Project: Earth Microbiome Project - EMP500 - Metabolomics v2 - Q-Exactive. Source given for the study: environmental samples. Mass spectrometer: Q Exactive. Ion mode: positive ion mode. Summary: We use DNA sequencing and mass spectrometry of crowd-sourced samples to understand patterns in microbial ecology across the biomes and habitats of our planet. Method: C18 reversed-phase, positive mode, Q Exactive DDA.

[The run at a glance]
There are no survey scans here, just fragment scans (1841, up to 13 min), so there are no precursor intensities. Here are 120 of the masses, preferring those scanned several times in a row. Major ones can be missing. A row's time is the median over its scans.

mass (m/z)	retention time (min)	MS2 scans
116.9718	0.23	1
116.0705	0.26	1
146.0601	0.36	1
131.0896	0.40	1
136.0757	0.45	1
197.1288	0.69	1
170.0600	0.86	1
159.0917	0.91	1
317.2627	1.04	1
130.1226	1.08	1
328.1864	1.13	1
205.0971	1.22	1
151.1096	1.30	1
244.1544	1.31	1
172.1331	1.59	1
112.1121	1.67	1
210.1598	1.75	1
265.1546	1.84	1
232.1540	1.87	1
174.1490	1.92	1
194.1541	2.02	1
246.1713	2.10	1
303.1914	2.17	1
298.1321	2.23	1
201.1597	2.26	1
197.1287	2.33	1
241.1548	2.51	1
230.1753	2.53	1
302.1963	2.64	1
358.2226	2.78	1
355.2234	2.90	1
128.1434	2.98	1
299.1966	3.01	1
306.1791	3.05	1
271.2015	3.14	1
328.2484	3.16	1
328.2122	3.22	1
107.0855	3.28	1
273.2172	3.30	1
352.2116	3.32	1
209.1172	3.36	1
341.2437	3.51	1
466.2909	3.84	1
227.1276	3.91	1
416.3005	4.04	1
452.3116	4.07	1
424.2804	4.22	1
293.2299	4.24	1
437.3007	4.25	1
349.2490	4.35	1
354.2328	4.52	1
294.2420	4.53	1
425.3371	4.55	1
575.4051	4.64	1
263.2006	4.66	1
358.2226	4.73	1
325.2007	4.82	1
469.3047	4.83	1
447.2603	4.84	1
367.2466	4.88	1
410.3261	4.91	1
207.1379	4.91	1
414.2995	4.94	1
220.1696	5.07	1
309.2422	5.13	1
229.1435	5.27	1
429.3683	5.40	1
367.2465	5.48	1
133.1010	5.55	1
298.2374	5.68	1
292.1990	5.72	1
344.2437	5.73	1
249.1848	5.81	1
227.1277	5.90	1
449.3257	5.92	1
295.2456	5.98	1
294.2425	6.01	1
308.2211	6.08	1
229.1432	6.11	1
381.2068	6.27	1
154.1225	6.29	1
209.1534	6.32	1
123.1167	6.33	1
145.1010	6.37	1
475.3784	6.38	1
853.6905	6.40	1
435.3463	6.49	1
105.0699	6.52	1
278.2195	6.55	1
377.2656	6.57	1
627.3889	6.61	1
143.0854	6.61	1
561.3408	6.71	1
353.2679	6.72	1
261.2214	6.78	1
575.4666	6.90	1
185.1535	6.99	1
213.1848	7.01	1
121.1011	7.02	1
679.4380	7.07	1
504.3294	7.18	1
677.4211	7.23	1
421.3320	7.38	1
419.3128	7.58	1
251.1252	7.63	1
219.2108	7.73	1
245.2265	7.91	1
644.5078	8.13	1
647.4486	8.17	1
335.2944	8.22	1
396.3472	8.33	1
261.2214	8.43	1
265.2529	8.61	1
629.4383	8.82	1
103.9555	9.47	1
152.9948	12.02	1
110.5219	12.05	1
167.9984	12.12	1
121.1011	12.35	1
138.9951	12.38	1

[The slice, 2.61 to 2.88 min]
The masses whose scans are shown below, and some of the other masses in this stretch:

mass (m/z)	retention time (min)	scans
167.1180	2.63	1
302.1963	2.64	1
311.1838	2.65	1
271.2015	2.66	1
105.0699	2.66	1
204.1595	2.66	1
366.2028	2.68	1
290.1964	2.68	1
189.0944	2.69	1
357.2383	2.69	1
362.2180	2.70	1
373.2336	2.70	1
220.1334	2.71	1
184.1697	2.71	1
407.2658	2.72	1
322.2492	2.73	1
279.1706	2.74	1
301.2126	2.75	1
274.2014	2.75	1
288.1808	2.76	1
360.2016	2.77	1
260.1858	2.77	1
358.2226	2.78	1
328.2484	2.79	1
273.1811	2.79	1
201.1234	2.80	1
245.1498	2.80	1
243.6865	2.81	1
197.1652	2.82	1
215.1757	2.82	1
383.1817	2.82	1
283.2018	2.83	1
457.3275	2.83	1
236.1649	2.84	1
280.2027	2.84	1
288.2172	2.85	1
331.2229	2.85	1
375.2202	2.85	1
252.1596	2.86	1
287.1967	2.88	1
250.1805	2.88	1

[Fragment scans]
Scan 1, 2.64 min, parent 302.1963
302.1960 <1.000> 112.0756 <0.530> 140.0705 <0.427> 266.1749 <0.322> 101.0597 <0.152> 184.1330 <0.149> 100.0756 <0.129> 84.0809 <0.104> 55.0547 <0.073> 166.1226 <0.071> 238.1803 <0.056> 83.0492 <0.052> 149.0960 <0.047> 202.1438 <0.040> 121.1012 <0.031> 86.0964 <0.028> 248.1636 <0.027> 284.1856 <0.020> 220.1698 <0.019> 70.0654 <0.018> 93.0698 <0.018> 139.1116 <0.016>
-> The ion is C15H28NO5+.
Fragment ions:
  m/z 302.1960 C15H28NO5+ precursor
  m/z 266.1749 C15H24NO3+
  m/z 248.1636 C15H22NO2+
  m/z 238.1803 C14H24NO2+
  m/z 202.1438 C10H20NO3+
  m/z 184.1330 C10H18NO2+
  m/z 166.1226 C10H16NO+
  m/z 149.0960 C10H13O+
  m/z 140.0705 C7H10NO2+
  m/z 112.0756 C6H10NO+
  m/z 101.0597 C5H9O2+
  m/z 100.0756 C5H10NO+
  m/z 86.0964 C5H12N+
  m/z 84.0809 C5H10N+
  m/z 83.0492 C5H7O+
  m/z 55.0547 C4H7+

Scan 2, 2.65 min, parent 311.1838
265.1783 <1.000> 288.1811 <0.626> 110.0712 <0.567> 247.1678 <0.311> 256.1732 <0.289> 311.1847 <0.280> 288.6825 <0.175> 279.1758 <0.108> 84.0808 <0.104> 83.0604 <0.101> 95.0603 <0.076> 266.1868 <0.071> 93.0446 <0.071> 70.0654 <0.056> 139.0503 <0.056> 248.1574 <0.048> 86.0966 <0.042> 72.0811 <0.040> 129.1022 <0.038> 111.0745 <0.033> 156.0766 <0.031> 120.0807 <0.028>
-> Losses from the precursor: CH2O2 to 265.1783, CH2O2 + H2O to 247.1678. Fragments with one fitting formula: 110.0712 C5H8N3+, 95.0603 C5H7N2+, 93.0446 C5H5N2+, 84.0808 C5H10N+, 83.0604 C4H7N2+, 70.0654 C4H8N+. Often a marker: 110.0712 (histidine immonium); isomers are possible. No confident formula. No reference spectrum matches.

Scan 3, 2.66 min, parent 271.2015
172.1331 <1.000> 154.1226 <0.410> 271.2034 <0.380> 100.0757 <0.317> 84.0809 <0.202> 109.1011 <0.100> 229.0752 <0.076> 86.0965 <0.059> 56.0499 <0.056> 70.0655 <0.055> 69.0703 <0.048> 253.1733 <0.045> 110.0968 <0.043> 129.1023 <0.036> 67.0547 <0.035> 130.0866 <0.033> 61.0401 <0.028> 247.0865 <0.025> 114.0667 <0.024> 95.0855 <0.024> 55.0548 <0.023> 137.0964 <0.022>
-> Ion C14H27N2O3+, likely [M+H]+ of C14H26N2O3; structure open.
Possible structures for C14H26N2O3 [M+H]+ (probability):
  9% 2-[1-[(5-aminopentanoylamino)methyl]cyclohexyl]acetic acid, NCCCCC(=O)NCC1(CC(=O)O)CCCCC1
  5% CC(C)C(NC(=O)CC1(CN)CCCCC1)C(=O)O
  86% none of these
Fragment ions:
  m/z 271.2034 C14H27N2O3+ precursor
  m/z 172.1331 C9H18NO2+
  m/z 154.1226 C9H16NO+
  m/z 110.0968 C7H12N+
  m/z 109.1011 C8H13+
  m/z 100.0757 C5H10NO+
  m/z 86.0965 C5H12N+
  m/z 84.0809 C5H10N+
  m/z 70.0655 C4H8N+
  m/z 69.0703 C5H9+
  m/z 56.0499 C3H6N+

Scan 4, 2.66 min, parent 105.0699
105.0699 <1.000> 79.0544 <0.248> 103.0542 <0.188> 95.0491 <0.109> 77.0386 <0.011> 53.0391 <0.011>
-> The ion is C8H9+.

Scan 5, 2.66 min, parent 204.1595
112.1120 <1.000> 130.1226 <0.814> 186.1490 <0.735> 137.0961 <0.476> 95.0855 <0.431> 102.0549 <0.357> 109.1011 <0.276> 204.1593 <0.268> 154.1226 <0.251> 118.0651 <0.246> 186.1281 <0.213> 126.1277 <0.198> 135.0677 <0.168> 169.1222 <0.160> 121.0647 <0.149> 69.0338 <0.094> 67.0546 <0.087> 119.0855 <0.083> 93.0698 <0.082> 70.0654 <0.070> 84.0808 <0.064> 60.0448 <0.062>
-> The ion is C10H22NO3+.
Fragment ions:
  m/z 204.1593 C10H22NO3+ precursor
  m/z 186.1490 C10H20NO2+
  m/z 169.1222 C10H17O2+
  m/z 154.1226 C9H16NO+
  m/z 137.0961 C9H13O+
  m/z 130.1226 C7H16NO+
  m/z 126.1277 C8H16N+
  m/z 119.0855 C9H11+
  m/z 112.1120 C7H14N+
  m/z 109.1011 C8H13+
  m/z 102.0549 C4H8NO2+
  m/z 95.0855 C7H11+
  m/z 93.0698 C7H9+
  m/z 84.0808 C5H10N+
  m/z 70.0654 C4H8N+
  m/z 69.0338 C4H5O+
  m/z 67.0546 C5H7+
  m/z 60.0448 C2H6NO+

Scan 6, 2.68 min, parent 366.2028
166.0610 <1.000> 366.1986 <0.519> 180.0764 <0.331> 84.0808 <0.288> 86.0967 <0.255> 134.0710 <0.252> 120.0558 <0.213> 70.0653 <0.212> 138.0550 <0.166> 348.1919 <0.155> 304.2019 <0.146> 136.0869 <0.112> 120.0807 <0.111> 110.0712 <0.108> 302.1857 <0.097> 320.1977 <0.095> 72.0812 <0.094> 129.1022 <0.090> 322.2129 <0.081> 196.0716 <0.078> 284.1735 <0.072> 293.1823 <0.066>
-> Losses from the precursor: H2O to 348.1919. Candidate ion formulas, none certain: C18H28N3O5+, score 0.87. Top candidate: [M+H]+ of C18H27N3O5. If C18H28N3O5+: peaks explained: 348.1919 C18H26N3O4+, 322.2129 C17H28N3O3+, 320.1977 C17H26N3O3+, 304.2019 C17H26N3O2+, 302.1857 C17H24N3O2+, 196.0716 C8H10N3O3+, 180.0764 C8H10N3O2+, 166.0610 C7H8N3O2+, 138.0550 C7H8NO2+, 136.0869 C7H10N3+, 134.0710 C7H8N3+, 129.1022 C6H13N2O+, 120.0807 C8H10N+, 120.0558 C6H6N3+, 110.0712 C5H8N3+, 86.0967 C5H12N+, 84.0808 C5H10N+, 72.0812 C4H10N+, 70.0653 C4H8N+. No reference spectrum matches.

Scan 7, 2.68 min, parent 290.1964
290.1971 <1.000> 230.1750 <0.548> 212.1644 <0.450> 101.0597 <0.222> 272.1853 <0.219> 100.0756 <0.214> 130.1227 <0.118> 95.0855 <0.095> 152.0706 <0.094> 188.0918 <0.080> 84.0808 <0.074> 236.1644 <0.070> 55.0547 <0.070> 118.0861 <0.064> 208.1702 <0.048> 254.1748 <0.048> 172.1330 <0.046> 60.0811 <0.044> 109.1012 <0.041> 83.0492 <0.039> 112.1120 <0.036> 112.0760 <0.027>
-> Ion C14H28NO5+, likely [M+H]+ of C14H27NO5; structure open.
Fragment ions:
  m/z 290.1971 C14H28NO5+ precursor
  m/z 272.1853 C14H26NO4+
  m/z 254.1748 C14H24NO3+
  m/z 236.1644 C14H22NO2+
  m/z 230.1750 C12H24NO3+
  m/z 212.1644 C12H22NO2+
  m/z 208.1702 C13H22NO+
  m/z 188.0918 C8H14NO4+
  m/z 172.1330 C9H18NO2+
  m/z 152.0706 C8H10NO2+
  m/z 130.1227 C7H16NO+
  m/z 118.0861 C5H12NO2+
  m/z 112.1120 C7H14N+
  m/z 112.0760 C6H10NO+
  m/z 109.1012 C8H13+
  m/z 101.0597 C5H9O2+
  m/z 100.0756 C5H10NO+
  m/z 95.0855 C7H11+
  m/z 84.0808 C5H10N+
  m/z 83.0492 C5H7O+
  m/z 60.0811 C3H10N+
  m/z 55.0547 C4H7+

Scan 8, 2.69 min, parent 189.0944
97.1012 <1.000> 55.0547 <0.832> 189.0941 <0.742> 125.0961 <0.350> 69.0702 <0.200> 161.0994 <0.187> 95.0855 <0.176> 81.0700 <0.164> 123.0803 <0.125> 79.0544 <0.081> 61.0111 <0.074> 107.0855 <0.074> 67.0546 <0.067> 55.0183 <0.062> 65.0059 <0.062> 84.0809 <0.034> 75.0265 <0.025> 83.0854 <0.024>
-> The ion is C9H17O2S+.
Possible structures for C9H18O3S [M+H-H2O]+ (probability):
  22% C[S+]([O-])CCCCCCCC(=O)O (in silico)
  78% none of these
Fragment ions:
  m/z 189.0941 C9H17O2S+ precursor
  m/z 161.0994 C8H17OS+
  m/z 125.0961 C8H13O+
  m/z 123.0803 C8H11O+
  m/z 107.0855 C8H11+
  m/z 97.1012 C7H13+
  m/z 95.0855 C7H11+
  m/z 81.0700 C6H9+
  m/z 79.0544 C6H7+
  m/z 69.0702 C5H9+
  m/z 67.0546 C5H7+
  m/z 65.0059 CH5OS+
  m/z 61.0111 C2H5S+
  m/z 55.0547 C4H7+
  m/z 55.0183 C3H3O+

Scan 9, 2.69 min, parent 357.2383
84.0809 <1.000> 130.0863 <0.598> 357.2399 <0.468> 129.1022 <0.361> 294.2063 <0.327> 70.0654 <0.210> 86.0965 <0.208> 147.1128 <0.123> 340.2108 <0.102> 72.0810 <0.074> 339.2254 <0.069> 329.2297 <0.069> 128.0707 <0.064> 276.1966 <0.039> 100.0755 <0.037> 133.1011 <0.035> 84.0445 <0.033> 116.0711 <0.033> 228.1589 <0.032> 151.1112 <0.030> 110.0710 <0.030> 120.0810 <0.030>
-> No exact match. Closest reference: FA 8:2 amide of lysine ([M+H]+ 269.1860), shifted by +88.0524 (+C4H8O2). Formula C18H32N2O5, [M+H]+. The scaffold is a hypothesis.
Fragment ions:
  m/z 357.2399 C18H33N2O5+ precursor
  m/z 340.2108 C18H30NO5+
  m/z 294.2063 C17H28NO3+
  m/z 228.1589 C12H22NO3+
  m/z 147.1128 C6H15N2O2+
  m/z 130.0863 C6H12NO2+
  m/z 129.1022 C6H13N2O+
  m/z 128.0707 C6H10NO2+
  m/z 120.0810 C8H10N+
  m/z 116.0711 C5H10NO2+
  m/z 86.0965 C5H12N+
  m/z 84.0809 C5H10N+
  m/z 84.0445 C4H6NO+
  m/z 72.0810 C4H10N+
  m/z 70.0654 C4H8N+

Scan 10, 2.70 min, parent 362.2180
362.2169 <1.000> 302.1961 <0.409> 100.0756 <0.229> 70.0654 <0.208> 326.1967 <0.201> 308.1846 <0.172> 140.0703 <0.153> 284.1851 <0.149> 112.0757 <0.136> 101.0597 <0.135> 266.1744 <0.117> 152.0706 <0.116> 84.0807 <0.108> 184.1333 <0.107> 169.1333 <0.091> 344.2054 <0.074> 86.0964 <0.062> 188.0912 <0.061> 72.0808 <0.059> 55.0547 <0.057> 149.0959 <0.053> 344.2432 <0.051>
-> Ion C17H32NO7+, likely [M+H]+ of C17H31NO7; structure open.
Fragment ions:
  m/z 362.2169 C17H32NO7+ precursor
  m/z 326.1967 C17H28NO5+
  m/z 308.1846 C17H26NO4+
  m/z 302.1961 C15H28NO5+
  m/z 284.1851 C15H26NO4+
  m/z 266.1744 C15H24NO3+
  m/z 188.0912 C8H14NO4+
  m/z 184.1333 C10H18NO2+
  m/z 152.0706 C8H10NO2+
  m/z 149.0959 C10H13O+
  m/z 140.0703 C7H10NO2+
  m/z 112.0757 C6H10NO+
  m/z 101.0597 C5H9O2+
  m/z 100.0756 C5H10NO+
  m/z 86.0964 C5H12N+
  m/z 84.0807 C5H10N+
  m/z 72.0808 C4H10N+
  m/z 70.0654 C4H8N+
  m/z 55.0547 C4H7+

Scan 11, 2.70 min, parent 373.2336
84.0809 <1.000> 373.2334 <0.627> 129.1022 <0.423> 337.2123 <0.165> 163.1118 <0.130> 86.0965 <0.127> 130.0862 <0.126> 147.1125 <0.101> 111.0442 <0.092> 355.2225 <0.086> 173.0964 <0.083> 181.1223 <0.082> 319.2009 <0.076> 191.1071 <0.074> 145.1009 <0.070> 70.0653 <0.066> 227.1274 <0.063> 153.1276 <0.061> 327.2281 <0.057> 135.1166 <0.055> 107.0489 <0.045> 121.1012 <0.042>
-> Ion C18H33N2O6+, likely [M+H]+ of C18H32N2O6; structure open.
Fragment ions:
  m/z 373.2334 C18H33N2O6+ precursor
  m/z 355.2225 C18H31N2O5+
  m/z 337.2123 C18H29N2O4+
  m/z 327.2281 C17H31N2O4+
  m/z 319.2009 C18H27N2O3+
  m/z 227.1274 C12H19O4+
  m/z 191.1071 C12H15O2+
  m/z 181.1223 C11H17O2+
  m/z 173.0964 C12H13O+
  m/z 163.1118 C11H15O+
  m/z 153.1276 C10H17O+
  m/z 147.1125 C6H15N2O2+
  m/z 145.1009 C11H13+
  m/z 135.1166 C10H15+
  m/z 130.0862 C6H12NO2+
  m/z 129.1022 C6H13N2O+
  m/z 111.0442 C6H7O2+
  m/z 107.0489 C7H7O+
  m/z 86.0965 C5H12N+
  m/z 84.0809 C5H10N+
  m/z 70.0653 C4H8N+

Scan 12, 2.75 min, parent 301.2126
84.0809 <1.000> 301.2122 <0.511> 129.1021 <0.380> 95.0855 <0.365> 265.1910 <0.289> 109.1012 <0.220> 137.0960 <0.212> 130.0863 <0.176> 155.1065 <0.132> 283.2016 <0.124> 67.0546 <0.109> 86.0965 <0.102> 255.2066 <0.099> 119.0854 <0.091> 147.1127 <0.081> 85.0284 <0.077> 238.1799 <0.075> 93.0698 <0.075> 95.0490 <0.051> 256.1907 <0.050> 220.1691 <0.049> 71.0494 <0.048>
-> Ion C15H29N2O4+, likely [M+H]+ of C15H28N2O4; structure open. Class: Carboxylic acids and derivatives.
Possible structures for C15H28N2O4 [M+H]+ (probability):
  11% 6-amino-2-(4-oxononanoylamino)hexanoic acid, CCCCCC(=O)CCC(=O)NC(CCCCN)C(=O)O
  10% 6-amino-2-(8-oxononanoylamino)hexanoic acid, CC(=O)CCCCCCC(=O)NC(CCCCN)C(=O)O
  79% none of these
Fragment ions:
  m/z 301.2122 C15H29N2O4+ precursor
  m/z 283.2016 C15H27N2O3+
  m/z 265.1910 C15H25N2O2+
  m/z 256.1907 C14H26NO3+
  m/z 255.2066 C14H27N2O2+
  m/z 238.1799 C14H24NO2+
  m/z 220.1691 C14H22NO+
  m/z 155.1065 C9H15O2+
  m/z 147.1127 C6H15N2O2+
  m/z 137.0960 C9H13O+
  m/z 130.0863 C6H12NO2+
  m/z 129.1021 C6H13N2O+
  m/z 119.0854 C9H11+
  m/z 109.1012 C8H13+
  m/z 95.0855 C7H11+
  m/z 95.0490 C6H7O+
  m/z 93.0698 C7H9+
  m/z 86.0965 C5H12N+
  m/z 85.0284 C4H5O2+
  m/z 84.0809 C5H10N+
  m/z 71.0494 C4H7O+
  m/z 67.0546 C5H7+

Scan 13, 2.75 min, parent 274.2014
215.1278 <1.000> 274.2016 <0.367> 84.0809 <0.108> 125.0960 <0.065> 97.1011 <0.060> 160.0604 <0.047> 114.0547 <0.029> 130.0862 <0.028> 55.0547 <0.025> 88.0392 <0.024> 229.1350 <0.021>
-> Ion C14H28NO4+, likely [M]+ of C14H28NO4; structure open.
Possible structures for C14H28NO4 [M]+ (probability):
  21% 2-(8-carboxyoctanoyloxy)ethyl-trimethylazanium, C[N+](C)(C)CCOC(=O)CCCCCCCC(=O)O (in silico)
  79% none of these
Fragment ions:
  m/z 274.2016 C14H28NO4+ precursor
  m/z 215.1278 C11H19O4+
  m/z 160.0604 C6H10NO4+
  m/z 125.0960 C8H13O+
  m/z 97.1011 C7H13+
  m/z 84.0809 C5H10N+

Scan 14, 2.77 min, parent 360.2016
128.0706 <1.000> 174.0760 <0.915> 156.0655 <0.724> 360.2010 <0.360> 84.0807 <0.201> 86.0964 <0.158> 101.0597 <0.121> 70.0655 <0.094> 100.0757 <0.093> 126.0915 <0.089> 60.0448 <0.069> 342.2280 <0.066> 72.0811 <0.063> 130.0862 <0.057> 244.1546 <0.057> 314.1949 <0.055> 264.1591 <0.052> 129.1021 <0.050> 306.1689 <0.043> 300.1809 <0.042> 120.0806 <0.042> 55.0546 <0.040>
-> Ion C17H30NO7+, likely [M+H]+ of C17H29NO7; structure open. Class: Carboxylic acids and derivatives.
Fragment ions:
  m/z 360.2010 C17H30NO7+ precursor
  m/z 306.1689 C17H24NO4+
  m/z 300.1809 C15H26NO5+
  m/z 264.1591 C15H22NO3+
  m/z 244.1546 C12H22NO4+
  m/z 174.0760 C7H12NO4+
  m/z 156.0655 C7H10NO3+
  m/z 130.0862 C6H12NO2+
  m/z 128.0706 C6H10NO2+
  m/z 126.0915 C7H12NO+
  m/z 120.0806 C8H10N+
  m/z 101.0597 C5H9O2+
  m/z 100.0757 C5H10NO+
  m/z 86.0964 C5H12N+
  m/z 84.0807 C5H10N+
  m/z 72.0811 C4H10N+
  m/z 70.0655 C4H8N+
  m/z 60.0448 C2H6NO+

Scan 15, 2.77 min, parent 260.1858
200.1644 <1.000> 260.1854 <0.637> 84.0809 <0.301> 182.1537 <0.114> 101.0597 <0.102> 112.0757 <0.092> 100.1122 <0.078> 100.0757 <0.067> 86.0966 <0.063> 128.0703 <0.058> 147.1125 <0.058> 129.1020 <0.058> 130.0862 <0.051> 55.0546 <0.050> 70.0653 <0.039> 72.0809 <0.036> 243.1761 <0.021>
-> The ion is C13H26NO4+.
Fragment ions:
  m/z 260.1854 C13H26NO4+ precursor
  m/z 200.1644 C11H22NO2+
  m/z 182.1537 C11H20NO+
  m/z 130.0862 C6H12NO2+
  m/z 128.0703 C6H10NO2+
  m/z 112.0757 C6H10NO+
  m/z 101.0597 C5H9O2+
  m/z 100.1122 C6H14N+
  m/z 100.0757 C5H10NO+
  m/z 86.0966 C5H12N+
  m/z 84.0809 C5H10N+
  m/z 55.0546 C4H7+

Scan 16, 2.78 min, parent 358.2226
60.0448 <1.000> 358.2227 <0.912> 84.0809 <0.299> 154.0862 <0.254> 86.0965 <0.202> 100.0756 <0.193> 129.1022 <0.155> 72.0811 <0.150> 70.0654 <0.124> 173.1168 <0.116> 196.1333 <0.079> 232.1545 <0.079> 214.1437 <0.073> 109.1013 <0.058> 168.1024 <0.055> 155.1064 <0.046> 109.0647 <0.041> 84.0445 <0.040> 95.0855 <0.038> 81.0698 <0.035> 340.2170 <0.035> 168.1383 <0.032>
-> Best ion formula, uncertain: C18H32NO6+. This ion alone may not settle the call.
Fragment ions:
  m/z 358.2227 C18H32NO6+ precursor
  m/z 232.1545 C11H22NO4+
  m/z 214.1437 C11H20NO3+
  m/z 196.1333 C11H18NO2+
  m/z 173.1168 C9H17O3+
  m/z 168.1024 C9H14NO2+
  m/z 155.1064 C9H15O2+
  m/z 154.0862 C8H12NO2+
  m/z 109.1013 C8H13+
  m/z 109.0647 C7H9O+
  m/z 100.0756 C5H10NO+
  m/z 86.0965 C5H12N+
  m/z 84.0809 C5H10N+
  m/z 84.0445 C4H6NO+
  m/z 72.0811 C4H10N+
  m/z 70.0654 C4H8N+
  m/z 60.0448 C2H6NO+

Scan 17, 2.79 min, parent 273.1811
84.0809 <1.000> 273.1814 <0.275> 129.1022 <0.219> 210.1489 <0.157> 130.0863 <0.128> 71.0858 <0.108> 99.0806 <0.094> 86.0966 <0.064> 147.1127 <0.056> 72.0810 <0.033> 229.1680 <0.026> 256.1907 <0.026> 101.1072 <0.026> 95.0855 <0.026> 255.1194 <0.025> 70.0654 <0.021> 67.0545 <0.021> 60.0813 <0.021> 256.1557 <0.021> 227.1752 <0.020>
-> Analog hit: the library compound | CCCC=CC(=O)NC(CCCCN)C(=O)O | [M+H]+ | delta +30.0106 | +CH2O. So [M+H]+ of C13H24N2O4. Treat the relationship as a lead only.
Fragment ions:
  m/z 273.1814 C13H25N2O4+ precursor
  m/z 227.1752 C12H23N2O2+
  m/z 210.1489 C12H20NO2+
  m/z 147.1127 C6H15N2O2+
  m/z 130.0863 C6H12NO2+
  m/z 129.1022 C6H13N2O+
  m/z 101.1072 C5H13N2+
  m/z 99.0806 C6H11O+
  m/z 86.0966 C5H12N+
  m/z 84.0809 C5H10N+
  m/z 72.0810 C4H10N+
  m/z 71.0858 C5H11+
  m/z 70.0654 C4H8N+
  m/z 67.0545 C5H7+

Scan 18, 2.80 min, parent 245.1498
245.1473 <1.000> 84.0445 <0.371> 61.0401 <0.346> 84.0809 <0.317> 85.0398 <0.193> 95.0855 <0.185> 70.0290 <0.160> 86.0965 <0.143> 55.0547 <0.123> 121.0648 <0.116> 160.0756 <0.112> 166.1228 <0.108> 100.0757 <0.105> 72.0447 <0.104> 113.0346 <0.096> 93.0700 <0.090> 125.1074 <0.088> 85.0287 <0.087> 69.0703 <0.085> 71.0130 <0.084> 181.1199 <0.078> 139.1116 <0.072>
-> Candidate ion formulas, none certain: C11H21N2O4+, score 0.60. Top candidate: [M+H]+ of C11H20N2O4. If C11H21N2O4+: assigned product ions: 166.1228 C10H16NO+, 160.0756 C10H10NO+, 139.1116 C9H15O+, 125.1074 C7H13N2+, 121.0648 C8H9O+, 113.0346 C4H5N2O2+, 100.0757 C5H10NO+, 95.0855 C7H11+, 93.0700 C7H9+, 86.0965 C5H12N+, 85.0398 C3H5N2O+, 85.0287 C4H5O2+, 84.0809 C5H10N+, 84.0445 C4H6NO+, 72.0447 C3H6NO+, 71.0130 C3H3O2+, 70.0290 C3H4NO+, 69.0703 C5H9+, 55.0547 C4H7+. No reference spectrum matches.

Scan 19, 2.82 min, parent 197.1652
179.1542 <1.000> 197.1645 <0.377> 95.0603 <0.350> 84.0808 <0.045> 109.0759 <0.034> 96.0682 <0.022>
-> The ion is C11H21N2O+.
Fragment ions:
  m/z 197.1645 C11H21N2O+ precursor
  m/z 179.1542 C11H19N2+
  m/z 95.0603 C5H7N2+
  m/z 84.0808 C5H10N+

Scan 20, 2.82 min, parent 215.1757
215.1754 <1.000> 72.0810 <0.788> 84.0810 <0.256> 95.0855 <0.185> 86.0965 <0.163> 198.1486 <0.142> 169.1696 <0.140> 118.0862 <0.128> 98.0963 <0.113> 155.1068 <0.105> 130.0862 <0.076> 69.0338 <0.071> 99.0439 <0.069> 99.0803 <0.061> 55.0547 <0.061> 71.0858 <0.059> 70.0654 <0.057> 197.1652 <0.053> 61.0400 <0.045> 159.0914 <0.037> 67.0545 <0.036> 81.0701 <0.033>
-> Best ion formula, uncertain: C11H23N2O2+.
Fragment ions:
  m/z 215.1754 C11H23N2O2+ precursor
  m/z 198.1486 C11H20NO2+
  m/z 197.1652 C11H21N2O+
  m/z 169.1696 C10H21N2+
  m/z 155.1068 C9H15O2+
  m/z 130.0862 C6H12NO2+
  m/z 118.0862 C5H12NO2+
  m/z 99.0803 C6H11O+
  m/z 99.0439 C5H7O2+
  m/z 98.0963 C6H12N+
  m/z 95.0855 C7H11+
  m/z 86.0965 C5H12N+
  m/z 84.0810 C5H10N+
  m/z 81.0701 C6H9+
  m/z 72.0810 C4H10N+
  m/z 71.0858 C5H11+
  m/z 70.0654 C4H8N+
  m/z 69.0338 C4H5O+
  m/z 67.0545 C5H7+
  m/z 55.0547 C4H7+

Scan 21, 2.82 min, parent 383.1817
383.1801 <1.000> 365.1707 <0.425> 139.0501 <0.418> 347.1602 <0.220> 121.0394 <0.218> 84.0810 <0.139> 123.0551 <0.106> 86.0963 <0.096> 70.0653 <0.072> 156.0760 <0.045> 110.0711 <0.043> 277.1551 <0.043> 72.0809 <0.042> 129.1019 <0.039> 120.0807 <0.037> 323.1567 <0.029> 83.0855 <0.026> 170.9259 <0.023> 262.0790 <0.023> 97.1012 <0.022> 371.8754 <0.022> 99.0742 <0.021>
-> C18H27N2O7+ fits the precursor's mass; [M+H]+ of C18H26N2O7. Structure not assigned.
Fragment ions:
  m/z 383.1801 C18H27N2O7+ precursor
  m/z 365.1707 C18H25N2O6+
  m/z 347.1602 C18H23N2O5+
  m/z 277.1551 C15H21N2O3+
  m/z 139.0501 C6H7N2O2+
  m/z 129.1019 C6H13N2O+
  m/z 123.0551 C6H7N2O+
  m/z 121.0394 C6H5N2O+
  m/z 120.0807 C8H10N+
  m/z 97.1012 C7H13+
  m/z 86.0963 C5H12N+
  m/z 84.0810 C5H10N+
  m/z 83.0855 C6H11+
  m/z 72.0809 C4H10N+
  m/z 70.0653 C4H8N+

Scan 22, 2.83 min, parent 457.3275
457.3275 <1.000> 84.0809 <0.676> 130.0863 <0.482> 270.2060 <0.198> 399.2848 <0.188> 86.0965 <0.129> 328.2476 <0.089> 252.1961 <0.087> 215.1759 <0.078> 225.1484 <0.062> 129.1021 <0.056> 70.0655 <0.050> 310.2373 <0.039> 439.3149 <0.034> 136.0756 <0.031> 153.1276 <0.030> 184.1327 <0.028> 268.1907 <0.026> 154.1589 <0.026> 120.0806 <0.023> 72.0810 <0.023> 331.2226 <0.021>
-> Ion C24H45N2O6+; neutral C24H44N2O6, RDBE 4; structure open.
Fragment ions:
  m/z 457.3275 C24H45N2O6+ precursor
  m/z 399.2848 C21H39N2O5+
  m/z 328.2476 C18H34NO4+
  m/z 310.2373 C18H32NO3+
  m/z 270.2060 C15H28NO3+
  m/z 252.1961 C15H26NO2+
  m/z 225.1484 C13H21O3+
  m/z 215.1759 C11H23N2O2+
  m/z 184.1327 C10H18NO2+
  m/z 153.1276 C10H17O+
  m/z 136.0756 C8H10NO+
  m/z 130.0863 C6H12NO2+
  m/z 129.1021 C6H13N2O+
  m/z 86.0965 C5H12N+
  m/z 84.0809 C5H10N+
  m/z 70.0655 C4H8N+

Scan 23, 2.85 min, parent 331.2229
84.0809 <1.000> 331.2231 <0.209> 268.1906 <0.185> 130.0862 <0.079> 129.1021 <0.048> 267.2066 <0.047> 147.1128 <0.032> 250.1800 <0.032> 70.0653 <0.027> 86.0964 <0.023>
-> Ion C16H31N2O5+, likely [M+H]+ of C16H30N2O5; structure open. Class: Carboxylic acids and derivatives.
Possible structures for C16H30N2O5 [M+H]+ (probability):
  12% NC(CCCCNC(=O)CCCCCCCCC(=O)O)C(=O)O (in silico)
  7% NCCCCC(NC(=O)CCCCCCCCC(=O)O)C(=O)O (in silico)
  81% none of these
Fragment ions:
  m/z 331.2231 C16H31N2O5+ precursor
  m/z 268.1906 C15H26NO3+
  m/z 267.2066 C15H27N2O2+
  m/z 130.0862 C6H12NO2+
  m/z 129.1021 C6H13N2O+
  m/z 84.0809 C5H10N+

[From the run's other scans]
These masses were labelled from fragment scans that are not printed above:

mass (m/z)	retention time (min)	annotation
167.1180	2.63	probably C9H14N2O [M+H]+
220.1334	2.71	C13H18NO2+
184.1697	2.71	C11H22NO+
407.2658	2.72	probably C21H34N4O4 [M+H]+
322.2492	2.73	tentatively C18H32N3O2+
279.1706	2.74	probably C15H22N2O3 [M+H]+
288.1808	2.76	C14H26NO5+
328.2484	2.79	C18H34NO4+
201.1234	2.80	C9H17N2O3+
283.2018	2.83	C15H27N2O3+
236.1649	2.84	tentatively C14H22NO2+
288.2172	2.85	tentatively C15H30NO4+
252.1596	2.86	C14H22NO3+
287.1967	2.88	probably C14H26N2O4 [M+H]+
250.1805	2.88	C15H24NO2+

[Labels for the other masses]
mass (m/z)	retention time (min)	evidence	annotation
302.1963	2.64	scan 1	C15H28NO5+
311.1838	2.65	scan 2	not assigned
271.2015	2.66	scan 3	probably C14H26N2O3 [M+H]+
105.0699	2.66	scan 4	probably C8H9+
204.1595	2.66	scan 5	C10H22NO3+
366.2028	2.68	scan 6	not assigned
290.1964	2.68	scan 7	probably C14H27NO5 [M+H]+
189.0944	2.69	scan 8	C9H17O2S+
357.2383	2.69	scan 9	probably C18H32N2O5 [M+H]+
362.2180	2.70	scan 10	probably C17H31NO7 [M+H]+
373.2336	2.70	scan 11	probably C18H32N2O6 [M+H]+
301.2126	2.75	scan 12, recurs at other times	probably C15H28N2O4 [M+H]+ (perhaps background, or a peak's tail)
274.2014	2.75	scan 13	probably C14H28NO4 [M]+
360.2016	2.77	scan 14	probably C17H29NO7 [M+H]+
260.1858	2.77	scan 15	C13H26NO4+
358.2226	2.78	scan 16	tentatively C18H32NO6+
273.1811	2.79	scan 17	probably C13H24N2O4 [M+H]+
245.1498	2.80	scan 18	not assigned
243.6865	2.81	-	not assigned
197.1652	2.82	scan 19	C11H21N2O+
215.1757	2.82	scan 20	tentatively C11H23N2O2+
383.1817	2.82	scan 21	probably C18H26N2O7 [M+H]+
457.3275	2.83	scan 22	C24H45N2O6+
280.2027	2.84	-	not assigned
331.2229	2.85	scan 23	probably C16H30N2O5 [M+H]+
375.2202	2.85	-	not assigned